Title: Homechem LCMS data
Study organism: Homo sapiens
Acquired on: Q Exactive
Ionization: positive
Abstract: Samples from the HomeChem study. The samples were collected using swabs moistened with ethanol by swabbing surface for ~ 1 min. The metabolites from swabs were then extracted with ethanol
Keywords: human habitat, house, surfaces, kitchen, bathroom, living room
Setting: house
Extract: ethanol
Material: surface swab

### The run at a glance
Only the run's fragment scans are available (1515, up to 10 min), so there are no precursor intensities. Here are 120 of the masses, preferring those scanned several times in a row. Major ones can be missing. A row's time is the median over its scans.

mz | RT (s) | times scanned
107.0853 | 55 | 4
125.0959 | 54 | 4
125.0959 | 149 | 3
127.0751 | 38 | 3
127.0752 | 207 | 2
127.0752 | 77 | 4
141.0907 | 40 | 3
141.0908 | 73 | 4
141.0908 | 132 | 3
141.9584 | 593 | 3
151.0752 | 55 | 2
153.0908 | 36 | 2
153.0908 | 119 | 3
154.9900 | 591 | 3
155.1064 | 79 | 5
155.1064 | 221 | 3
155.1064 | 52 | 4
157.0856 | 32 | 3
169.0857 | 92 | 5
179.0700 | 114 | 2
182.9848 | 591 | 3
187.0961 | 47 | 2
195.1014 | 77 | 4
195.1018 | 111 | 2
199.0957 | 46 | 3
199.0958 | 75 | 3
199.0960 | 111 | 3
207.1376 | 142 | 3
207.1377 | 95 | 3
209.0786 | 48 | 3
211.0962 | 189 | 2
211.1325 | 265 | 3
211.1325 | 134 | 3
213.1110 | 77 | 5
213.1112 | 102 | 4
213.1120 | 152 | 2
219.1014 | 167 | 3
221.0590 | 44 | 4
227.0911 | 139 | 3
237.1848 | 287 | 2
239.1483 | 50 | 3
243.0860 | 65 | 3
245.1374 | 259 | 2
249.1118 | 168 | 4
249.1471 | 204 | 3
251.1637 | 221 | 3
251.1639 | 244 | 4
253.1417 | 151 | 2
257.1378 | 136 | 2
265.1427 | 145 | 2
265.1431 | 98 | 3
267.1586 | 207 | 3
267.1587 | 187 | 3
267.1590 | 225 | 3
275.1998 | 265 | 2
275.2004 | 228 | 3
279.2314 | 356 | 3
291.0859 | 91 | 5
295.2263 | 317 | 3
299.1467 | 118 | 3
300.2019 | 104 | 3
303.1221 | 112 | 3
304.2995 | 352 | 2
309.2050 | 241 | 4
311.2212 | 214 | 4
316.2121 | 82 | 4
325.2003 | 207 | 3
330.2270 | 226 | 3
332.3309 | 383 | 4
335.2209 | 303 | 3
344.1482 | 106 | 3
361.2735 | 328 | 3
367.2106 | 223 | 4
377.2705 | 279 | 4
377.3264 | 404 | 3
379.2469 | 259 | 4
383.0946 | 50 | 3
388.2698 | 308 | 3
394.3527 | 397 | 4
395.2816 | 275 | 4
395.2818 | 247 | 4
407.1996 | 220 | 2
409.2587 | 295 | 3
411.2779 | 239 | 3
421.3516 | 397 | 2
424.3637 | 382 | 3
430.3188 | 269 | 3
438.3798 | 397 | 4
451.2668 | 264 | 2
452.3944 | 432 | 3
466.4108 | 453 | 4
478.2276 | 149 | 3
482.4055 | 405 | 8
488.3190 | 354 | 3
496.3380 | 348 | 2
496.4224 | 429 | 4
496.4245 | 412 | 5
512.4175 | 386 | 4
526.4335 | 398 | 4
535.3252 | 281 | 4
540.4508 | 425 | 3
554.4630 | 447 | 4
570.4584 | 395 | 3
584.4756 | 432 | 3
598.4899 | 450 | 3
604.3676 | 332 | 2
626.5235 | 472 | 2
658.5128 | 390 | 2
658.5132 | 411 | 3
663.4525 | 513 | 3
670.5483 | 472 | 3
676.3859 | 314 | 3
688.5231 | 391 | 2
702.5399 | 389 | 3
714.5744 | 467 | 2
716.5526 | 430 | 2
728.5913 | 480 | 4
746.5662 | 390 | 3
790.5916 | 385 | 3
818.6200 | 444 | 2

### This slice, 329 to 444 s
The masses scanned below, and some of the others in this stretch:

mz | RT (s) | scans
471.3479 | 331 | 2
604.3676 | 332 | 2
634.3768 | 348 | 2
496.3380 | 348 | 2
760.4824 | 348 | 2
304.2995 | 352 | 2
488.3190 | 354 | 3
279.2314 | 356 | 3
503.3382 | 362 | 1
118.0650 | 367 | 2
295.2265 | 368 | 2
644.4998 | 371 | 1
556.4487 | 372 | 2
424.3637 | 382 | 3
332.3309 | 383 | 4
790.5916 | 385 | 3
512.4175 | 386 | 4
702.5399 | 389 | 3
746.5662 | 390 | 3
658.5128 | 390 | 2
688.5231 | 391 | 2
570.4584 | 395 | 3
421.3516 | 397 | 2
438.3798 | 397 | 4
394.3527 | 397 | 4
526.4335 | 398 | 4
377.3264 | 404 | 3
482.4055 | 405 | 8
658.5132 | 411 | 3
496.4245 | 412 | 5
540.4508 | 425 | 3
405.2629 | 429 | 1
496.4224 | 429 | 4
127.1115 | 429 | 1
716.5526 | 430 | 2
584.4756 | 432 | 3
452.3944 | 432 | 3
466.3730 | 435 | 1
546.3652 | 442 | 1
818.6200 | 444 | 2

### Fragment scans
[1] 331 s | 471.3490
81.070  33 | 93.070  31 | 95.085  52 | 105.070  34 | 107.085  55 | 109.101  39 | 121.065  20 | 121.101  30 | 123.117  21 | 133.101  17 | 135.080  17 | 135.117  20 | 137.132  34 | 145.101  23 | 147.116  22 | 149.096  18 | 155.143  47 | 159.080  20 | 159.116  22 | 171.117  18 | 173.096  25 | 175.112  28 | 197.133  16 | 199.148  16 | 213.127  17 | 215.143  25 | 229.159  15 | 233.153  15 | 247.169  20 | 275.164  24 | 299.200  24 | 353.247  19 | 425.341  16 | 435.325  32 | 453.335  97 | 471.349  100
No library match. No formula scored well. By mass alone: 171.117 C13H15+, 159.116 C12H15+, 155.143 C10H19O+, 149.096 C10H13O+, 147.116 C11H15+, 145.101 C11H13+, 137.132 C10H17+, 135.117 C10H15+, 135.080 C9H11O+, 133.101 C10H13+, 123.117 C9H15+, 121.101 C9H13+, 121.065 C8H9O+, 109.101 C8H13+, 107.085 C8H11+, 105.070 C8H9+, 95.085 C7H11+, 93.070 C7H9+, 81.070 C6H9+.

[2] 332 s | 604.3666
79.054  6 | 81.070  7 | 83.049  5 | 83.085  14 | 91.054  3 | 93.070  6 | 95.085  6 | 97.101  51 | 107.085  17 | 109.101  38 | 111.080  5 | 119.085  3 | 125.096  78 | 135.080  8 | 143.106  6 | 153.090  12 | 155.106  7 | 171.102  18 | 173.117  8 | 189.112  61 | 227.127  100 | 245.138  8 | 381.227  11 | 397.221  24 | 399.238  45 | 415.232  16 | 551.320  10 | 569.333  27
Ion formula probably C30H54NO11+.
Peak assignments:
569.333 C30H49O10+
551.320 C30H47O9+
415.232 C21H35O8+
399.238 C21H35O7+
397.221 C21H33O7+
381.227 C21H33O6+
245.138 C12H21O5+
227.127 C12H19O4+
189.112 C9H17O4+
173.117 C9H17O3+
171.102 C9H15O3+
155.106 C9H15O2+
153.090 C9H13O2+
143.106 C8H15O2+
135.080 C9H11O+
125.096 C8H13O+
111.080 C7H11O+
109.101 C8H13+
107.085 C8H11+
97.101 C7H13+
95.085 C7H11+
93.070 C7H9+
83.085 C6H11+
83.049 C5H7O+
81.070 C6H9+
79.054 C6H7+

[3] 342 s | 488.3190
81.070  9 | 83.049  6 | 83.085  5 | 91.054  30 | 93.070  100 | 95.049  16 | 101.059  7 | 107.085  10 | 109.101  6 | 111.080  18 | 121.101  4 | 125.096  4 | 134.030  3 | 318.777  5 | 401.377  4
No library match. Formula candidates: C29H46NO3S+, score 0.47; C23H47NNaO8+, score 0.41. By mass alone: 111.080 C7H11O+, 109.101 C8H13+, 107.085 C8H11+, 101.059 C5H9O2+, 95.049 C6H7O+, 93.070 C7H9+, 91.054 C7H7+, 83.049 C5H7O+, 81.070 C6H9+. Often a marker: 91.054 (benzyl or tropylium); isomers are possible.

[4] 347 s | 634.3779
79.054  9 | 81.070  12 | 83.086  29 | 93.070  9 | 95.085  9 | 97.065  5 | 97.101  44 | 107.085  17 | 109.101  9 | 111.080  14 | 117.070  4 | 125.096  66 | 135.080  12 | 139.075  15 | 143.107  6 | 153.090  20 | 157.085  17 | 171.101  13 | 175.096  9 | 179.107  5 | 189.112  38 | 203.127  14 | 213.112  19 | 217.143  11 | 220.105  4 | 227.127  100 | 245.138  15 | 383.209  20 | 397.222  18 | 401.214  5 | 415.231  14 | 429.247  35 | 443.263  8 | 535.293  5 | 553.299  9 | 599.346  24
C31H56NO12+; most likely C31H52O12 as [M+NH4]+. No structure assigned. (p = 0.88).
Peak assignments:
553.299 C29H45O10+
443.263 C23H39O8+
429.247 C22H37O8+
415.231 C21H35O8+
397.222 C21H33O7+
245.138 C12H21O5+
227.127 C12H19O4+
217.143 C11H21O4+
213.112 C11H17O4+
203.127 C10H19O4+
189.112 C9H17O4+
175.096 C8H15O4+
171.101 C9H15O3+
157.085 C8H13O3+
153.090 C9H13O2+
143.107 C8H15O2+
139.075 C8H11O2+
135.080 C9H11O+
125.096 C8H13O+
117.070 C9H9+
111.080 C7H11O+
109.101 C8H13+
107.085 C8H11+
97.101 C7H13+
97.065 C6H9O+
95.085 C7H11+
93.070 C7H9+
83.086 C6H11+
81.070 C6H9+
79.054 C6H7+

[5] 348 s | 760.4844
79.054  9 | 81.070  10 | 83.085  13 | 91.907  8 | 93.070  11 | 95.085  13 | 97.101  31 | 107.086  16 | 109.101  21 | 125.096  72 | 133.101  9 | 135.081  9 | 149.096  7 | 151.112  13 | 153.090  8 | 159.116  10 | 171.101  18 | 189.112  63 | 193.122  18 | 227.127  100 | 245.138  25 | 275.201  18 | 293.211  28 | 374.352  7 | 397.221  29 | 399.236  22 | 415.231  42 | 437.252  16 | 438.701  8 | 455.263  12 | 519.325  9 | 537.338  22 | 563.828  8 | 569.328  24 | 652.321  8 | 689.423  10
C39H70NO13+; most likely C39H66O13 as [M+NH4]+. No structure assigned. (p = 0.86).
Peak assignments:
689.423 C39H61O10+
455.263 C24H39O8+
437.252 C24H37O7+
415.231 C21H35O8+
399.236 C21H35O7+
397.221 C21H33O7+
293.211 C18H29O3+
275.201 C18H27O2+
245.138 C12H21O5+
227.127 C12H19O4+
193.122 C12H17O2+
189.112 C9H17O4+
171.101 C9H15O3+
159.116 C12H15+
153.090 C9H13O2+
151.112 C10H15O+
149.096 C10H13O+
135.081 C9H11O+
133.101 C10H13+
125.096 C8H13O+
109.101 C8H13+
107.086 C8H11+
97.101 C7H13+
95.085 C7H11+
93.070 C7H9+
83.085 C6H11+
81.070 C6H9+
79.054 C6H7+

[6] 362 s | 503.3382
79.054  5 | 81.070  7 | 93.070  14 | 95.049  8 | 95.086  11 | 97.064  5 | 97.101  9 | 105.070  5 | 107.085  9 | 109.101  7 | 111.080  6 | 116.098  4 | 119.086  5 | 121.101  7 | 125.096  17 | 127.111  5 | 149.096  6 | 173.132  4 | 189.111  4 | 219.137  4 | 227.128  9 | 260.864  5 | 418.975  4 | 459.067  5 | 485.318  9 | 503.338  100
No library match. No formula scored well. By mass alone: 173.132 C13H17+, 149.096 C10H13O+, 127.111 C8H15O+, 125.096 C8H13O+, 121.101 C9H13+, 111.080 C7H11O+, 109.101 C8H13+, 107.085 C8H11+, 105.070 C8H9+, 97.101 C7H13+, 97.064 C6H9O+, 95.086 C7H11+, 95.049 C6H7O+, 93.070 C7H9+, 81.070 C6H9+, 79.054 C6H7+.

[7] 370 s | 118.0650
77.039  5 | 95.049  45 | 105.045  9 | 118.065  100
Ion formula probably C8H8N+.

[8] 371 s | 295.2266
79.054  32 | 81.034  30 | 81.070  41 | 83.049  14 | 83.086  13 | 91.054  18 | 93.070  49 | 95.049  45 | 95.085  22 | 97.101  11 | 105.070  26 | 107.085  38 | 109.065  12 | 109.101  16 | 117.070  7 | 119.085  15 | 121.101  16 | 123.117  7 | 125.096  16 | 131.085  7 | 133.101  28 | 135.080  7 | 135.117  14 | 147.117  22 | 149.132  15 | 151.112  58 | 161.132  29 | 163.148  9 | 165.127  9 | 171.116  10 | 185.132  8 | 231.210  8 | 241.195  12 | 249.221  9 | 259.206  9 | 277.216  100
C18H31O3+; most likely C18H30O3 as [M+H]+. No structure assigned. (p = 0.97).
Peak assignments:
277.216 C18H29O2+
259.206 C18H27O+
249.221 C17H29O+
241.195 C18H25+
231.210 C17H27+
165.127 C11H17O+
163.148 C12H19+
161.132 C12H17+
151.112 C10H15O+
149.132 C11H17+
147.117 C11H15+
135.117 C10H15+
135.080 C9H11O+
133.101 C10H13+
131.085 C10H11+
125.096 C8H13O+
123.117 C9H15+
121.101 C9H13+
119.085 C9H11+
117.070 C9H9+
109.101 C8H13+
109.065 C7H9O+
107.085 C8H11+
105.070 C8H9+
97.101 C7H13+
95.085 C7H11+
95.049 C6H7O+
93.070 C7H9+
91.054 C7H7+
83.086 C6H11+
83.049 C5H7O+
81.070 C6H9+
81.034 C5H5O+
79.054 C6H7+

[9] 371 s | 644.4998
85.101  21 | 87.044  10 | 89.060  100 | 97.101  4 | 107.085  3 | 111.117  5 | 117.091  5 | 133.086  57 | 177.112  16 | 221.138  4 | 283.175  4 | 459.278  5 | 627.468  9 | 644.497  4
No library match. No formula scored well. By mass alone: 133.086 C6H13O3+, 117.091 C6H13O2+, 89.060 C4H9O2+, 87.044 C4H7O2+, 85.101 C6H13+. Often a marker: 133.086 (polyethylene glycol unit), 89.060 (polyethylene glycol unit); isomers are possible.

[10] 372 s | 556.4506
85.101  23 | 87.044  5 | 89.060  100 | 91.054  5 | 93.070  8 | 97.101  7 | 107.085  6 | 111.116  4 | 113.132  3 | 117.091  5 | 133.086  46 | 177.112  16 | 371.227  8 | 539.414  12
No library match. No formula scored well. By mass alone: 133.086 C6H13O3+, 107.085 C8H11+, 97.101 C7H13+, 93.070 C7H9+, 89.060 C4H9O2+, 87.044 C4H7O2+, 85.101 C6H13+. Often a marker: 133.086 (polyethylene glycol unit), 89.060 (polyethylene glycol unit); isomers are possible.

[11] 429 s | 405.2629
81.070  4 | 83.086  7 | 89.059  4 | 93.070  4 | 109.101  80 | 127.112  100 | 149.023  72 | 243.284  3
C24H37O5+; most likely C24H36O5 as [M+H]+. No structure assigned. (p = 0.98).
Peak assignments:
149.023 C8H5O3+
127.112 C8H15O+
109.101 C8H13+
83.086 C6H11+
81.070 C6H9+

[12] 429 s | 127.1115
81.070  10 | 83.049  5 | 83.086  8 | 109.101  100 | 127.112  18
Composition C8H15O+; not identified further. (p = 1.00).
Peak assignments:
127.112 C8H15O+ precursor
109.101 C8H13+
83.086 C6H11+
83.049 C5H7O+
81.070 C6H9+

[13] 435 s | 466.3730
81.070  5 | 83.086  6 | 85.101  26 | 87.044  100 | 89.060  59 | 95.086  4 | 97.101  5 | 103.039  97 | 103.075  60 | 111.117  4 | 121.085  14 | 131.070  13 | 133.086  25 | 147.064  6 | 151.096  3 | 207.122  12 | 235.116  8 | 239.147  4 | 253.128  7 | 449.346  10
Ion formula probably C24H52NO7+. (p = 0.52).
Possible structures for C24H48O7 [M+NH4]+ (probability):
CCCCCCCCCCCCCCOCCOCCOCCOCCOCC(=O)O (31%)
none of these (69%)
Peak assignments:
449.346 C24H49O7+
253.128 C10H21O7+
235.116 C10H19O6+
207.122 C9H19O5+
147.064 C6H11O4+
131.070 C6H11O3+
121.085 C5H13O3+
111.117 C8H15+
103.075 C5H11O2+
103.039 C4H7O3+
97.101 C7H13+
95.086 C7H11+
87.044 C4H7O2+
85.101 C6H13+
83.086 C6H11+
81.070 C6H9+

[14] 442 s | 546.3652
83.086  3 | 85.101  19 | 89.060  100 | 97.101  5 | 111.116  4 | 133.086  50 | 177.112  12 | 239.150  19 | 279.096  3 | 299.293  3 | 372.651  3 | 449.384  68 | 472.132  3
C25H56NO9S+; most likely C25H52O9S as [M+NH4]+. No structure assigned. (p = 0.91).
Possible structures for C25H52O9S [M+NH4]+ (probability):
CCCCCCCCCCCCCCCOCCOCCOCCOCCOCCOS(=O)(=O)O (47%)
none of these (53%)
Peak assignments:
449.384 C25H53O6+
239.150 C10H23O6+
177.112 C8H17O4+
133.086 C6H13O3+
97.101 C7H13+
89.060 C4H9O2+
85.101 C6H13+

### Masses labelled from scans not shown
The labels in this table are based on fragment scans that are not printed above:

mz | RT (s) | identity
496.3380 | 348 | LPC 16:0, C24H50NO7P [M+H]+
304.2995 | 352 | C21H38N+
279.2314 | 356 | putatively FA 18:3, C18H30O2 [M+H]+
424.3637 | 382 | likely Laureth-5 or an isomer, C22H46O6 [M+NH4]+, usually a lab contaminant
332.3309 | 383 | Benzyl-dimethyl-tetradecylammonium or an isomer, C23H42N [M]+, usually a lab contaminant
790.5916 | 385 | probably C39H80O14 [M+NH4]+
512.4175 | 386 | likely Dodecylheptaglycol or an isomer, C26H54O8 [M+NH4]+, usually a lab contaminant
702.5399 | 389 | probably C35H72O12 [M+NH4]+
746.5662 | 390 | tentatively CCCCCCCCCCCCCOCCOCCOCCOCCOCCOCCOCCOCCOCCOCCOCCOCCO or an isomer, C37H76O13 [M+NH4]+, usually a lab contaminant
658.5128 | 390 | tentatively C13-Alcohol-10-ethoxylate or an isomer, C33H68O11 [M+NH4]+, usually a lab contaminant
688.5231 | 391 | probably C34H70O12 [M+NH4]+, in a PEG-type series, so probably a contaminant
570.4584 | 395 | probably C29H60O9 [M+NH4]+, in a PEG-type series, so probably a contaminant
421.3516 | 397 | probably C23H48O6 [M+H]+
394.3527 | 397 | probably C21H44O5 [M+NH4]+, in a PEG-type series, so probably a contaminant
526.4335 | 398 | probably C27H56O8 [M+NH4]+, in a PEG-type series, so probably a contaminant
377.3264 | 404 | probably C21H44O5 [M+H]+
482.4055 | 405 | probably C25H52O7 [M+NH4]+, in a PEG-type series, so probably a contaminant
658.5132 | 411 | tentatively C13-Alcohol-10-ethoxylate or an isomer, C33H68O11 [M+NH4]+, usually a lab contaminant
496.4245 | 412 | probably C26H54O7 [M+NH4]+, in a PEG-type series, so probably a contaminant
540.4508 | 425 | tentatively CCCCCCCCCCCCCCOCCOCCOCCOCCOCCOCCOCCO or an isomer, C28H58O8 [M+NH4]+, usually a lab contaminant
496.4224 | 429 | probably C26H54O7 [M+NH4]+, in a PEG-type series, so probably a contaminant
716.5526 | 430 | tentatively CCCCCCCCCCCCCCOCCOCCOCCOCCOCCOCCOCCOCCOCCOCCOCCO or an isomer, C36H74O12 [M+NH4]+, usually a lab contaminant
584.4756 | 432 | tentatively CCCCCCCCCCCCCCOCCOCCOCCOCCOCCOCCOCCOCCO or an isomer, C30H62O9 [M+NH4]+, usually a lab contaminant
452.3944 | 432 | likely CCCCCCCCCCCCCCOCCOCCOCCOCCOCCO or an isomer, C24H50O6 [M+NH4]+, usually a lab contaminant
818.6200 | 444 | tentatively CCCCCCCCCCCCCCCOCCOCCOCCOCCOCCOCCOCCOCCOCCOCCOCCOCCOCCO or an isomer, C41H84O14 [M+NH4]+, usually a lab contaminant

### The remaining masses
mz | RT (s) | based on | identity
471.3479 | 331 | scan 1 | unknown
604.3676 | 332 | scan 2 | tentatively C30H54NO11+
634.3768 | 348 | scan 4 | probably C31H52O12 [M+NH4]+
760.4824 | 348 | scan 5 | probably C39H66O13 [M+NH4]+
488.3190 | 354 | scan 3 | unknown
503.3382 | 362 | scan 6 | unknown
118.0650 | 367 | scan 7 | tentatively C8H8N+
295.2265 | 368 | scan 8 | probably C18H30O3 [M+H]+
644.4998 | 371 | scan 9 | unknown
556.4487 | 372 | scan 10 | unknown
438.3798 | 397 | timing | probably [M+NH4]+ of the molecule that gives 421.3516 (C23H48O6)
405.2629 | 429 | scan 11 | probably C24H36O5 [M+H]+
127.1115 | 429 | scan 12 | C8H15O+
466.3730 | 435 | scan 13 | tentatively C24H52NO7+
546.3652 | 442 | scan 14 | probably C25H52O9S [M+NH4]+

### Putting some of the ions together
- At 397 s, 2 masses probably come from one molecule, C23H48O6: 421.3516 [M+H]+ and 438.3798 [M+NH4]+.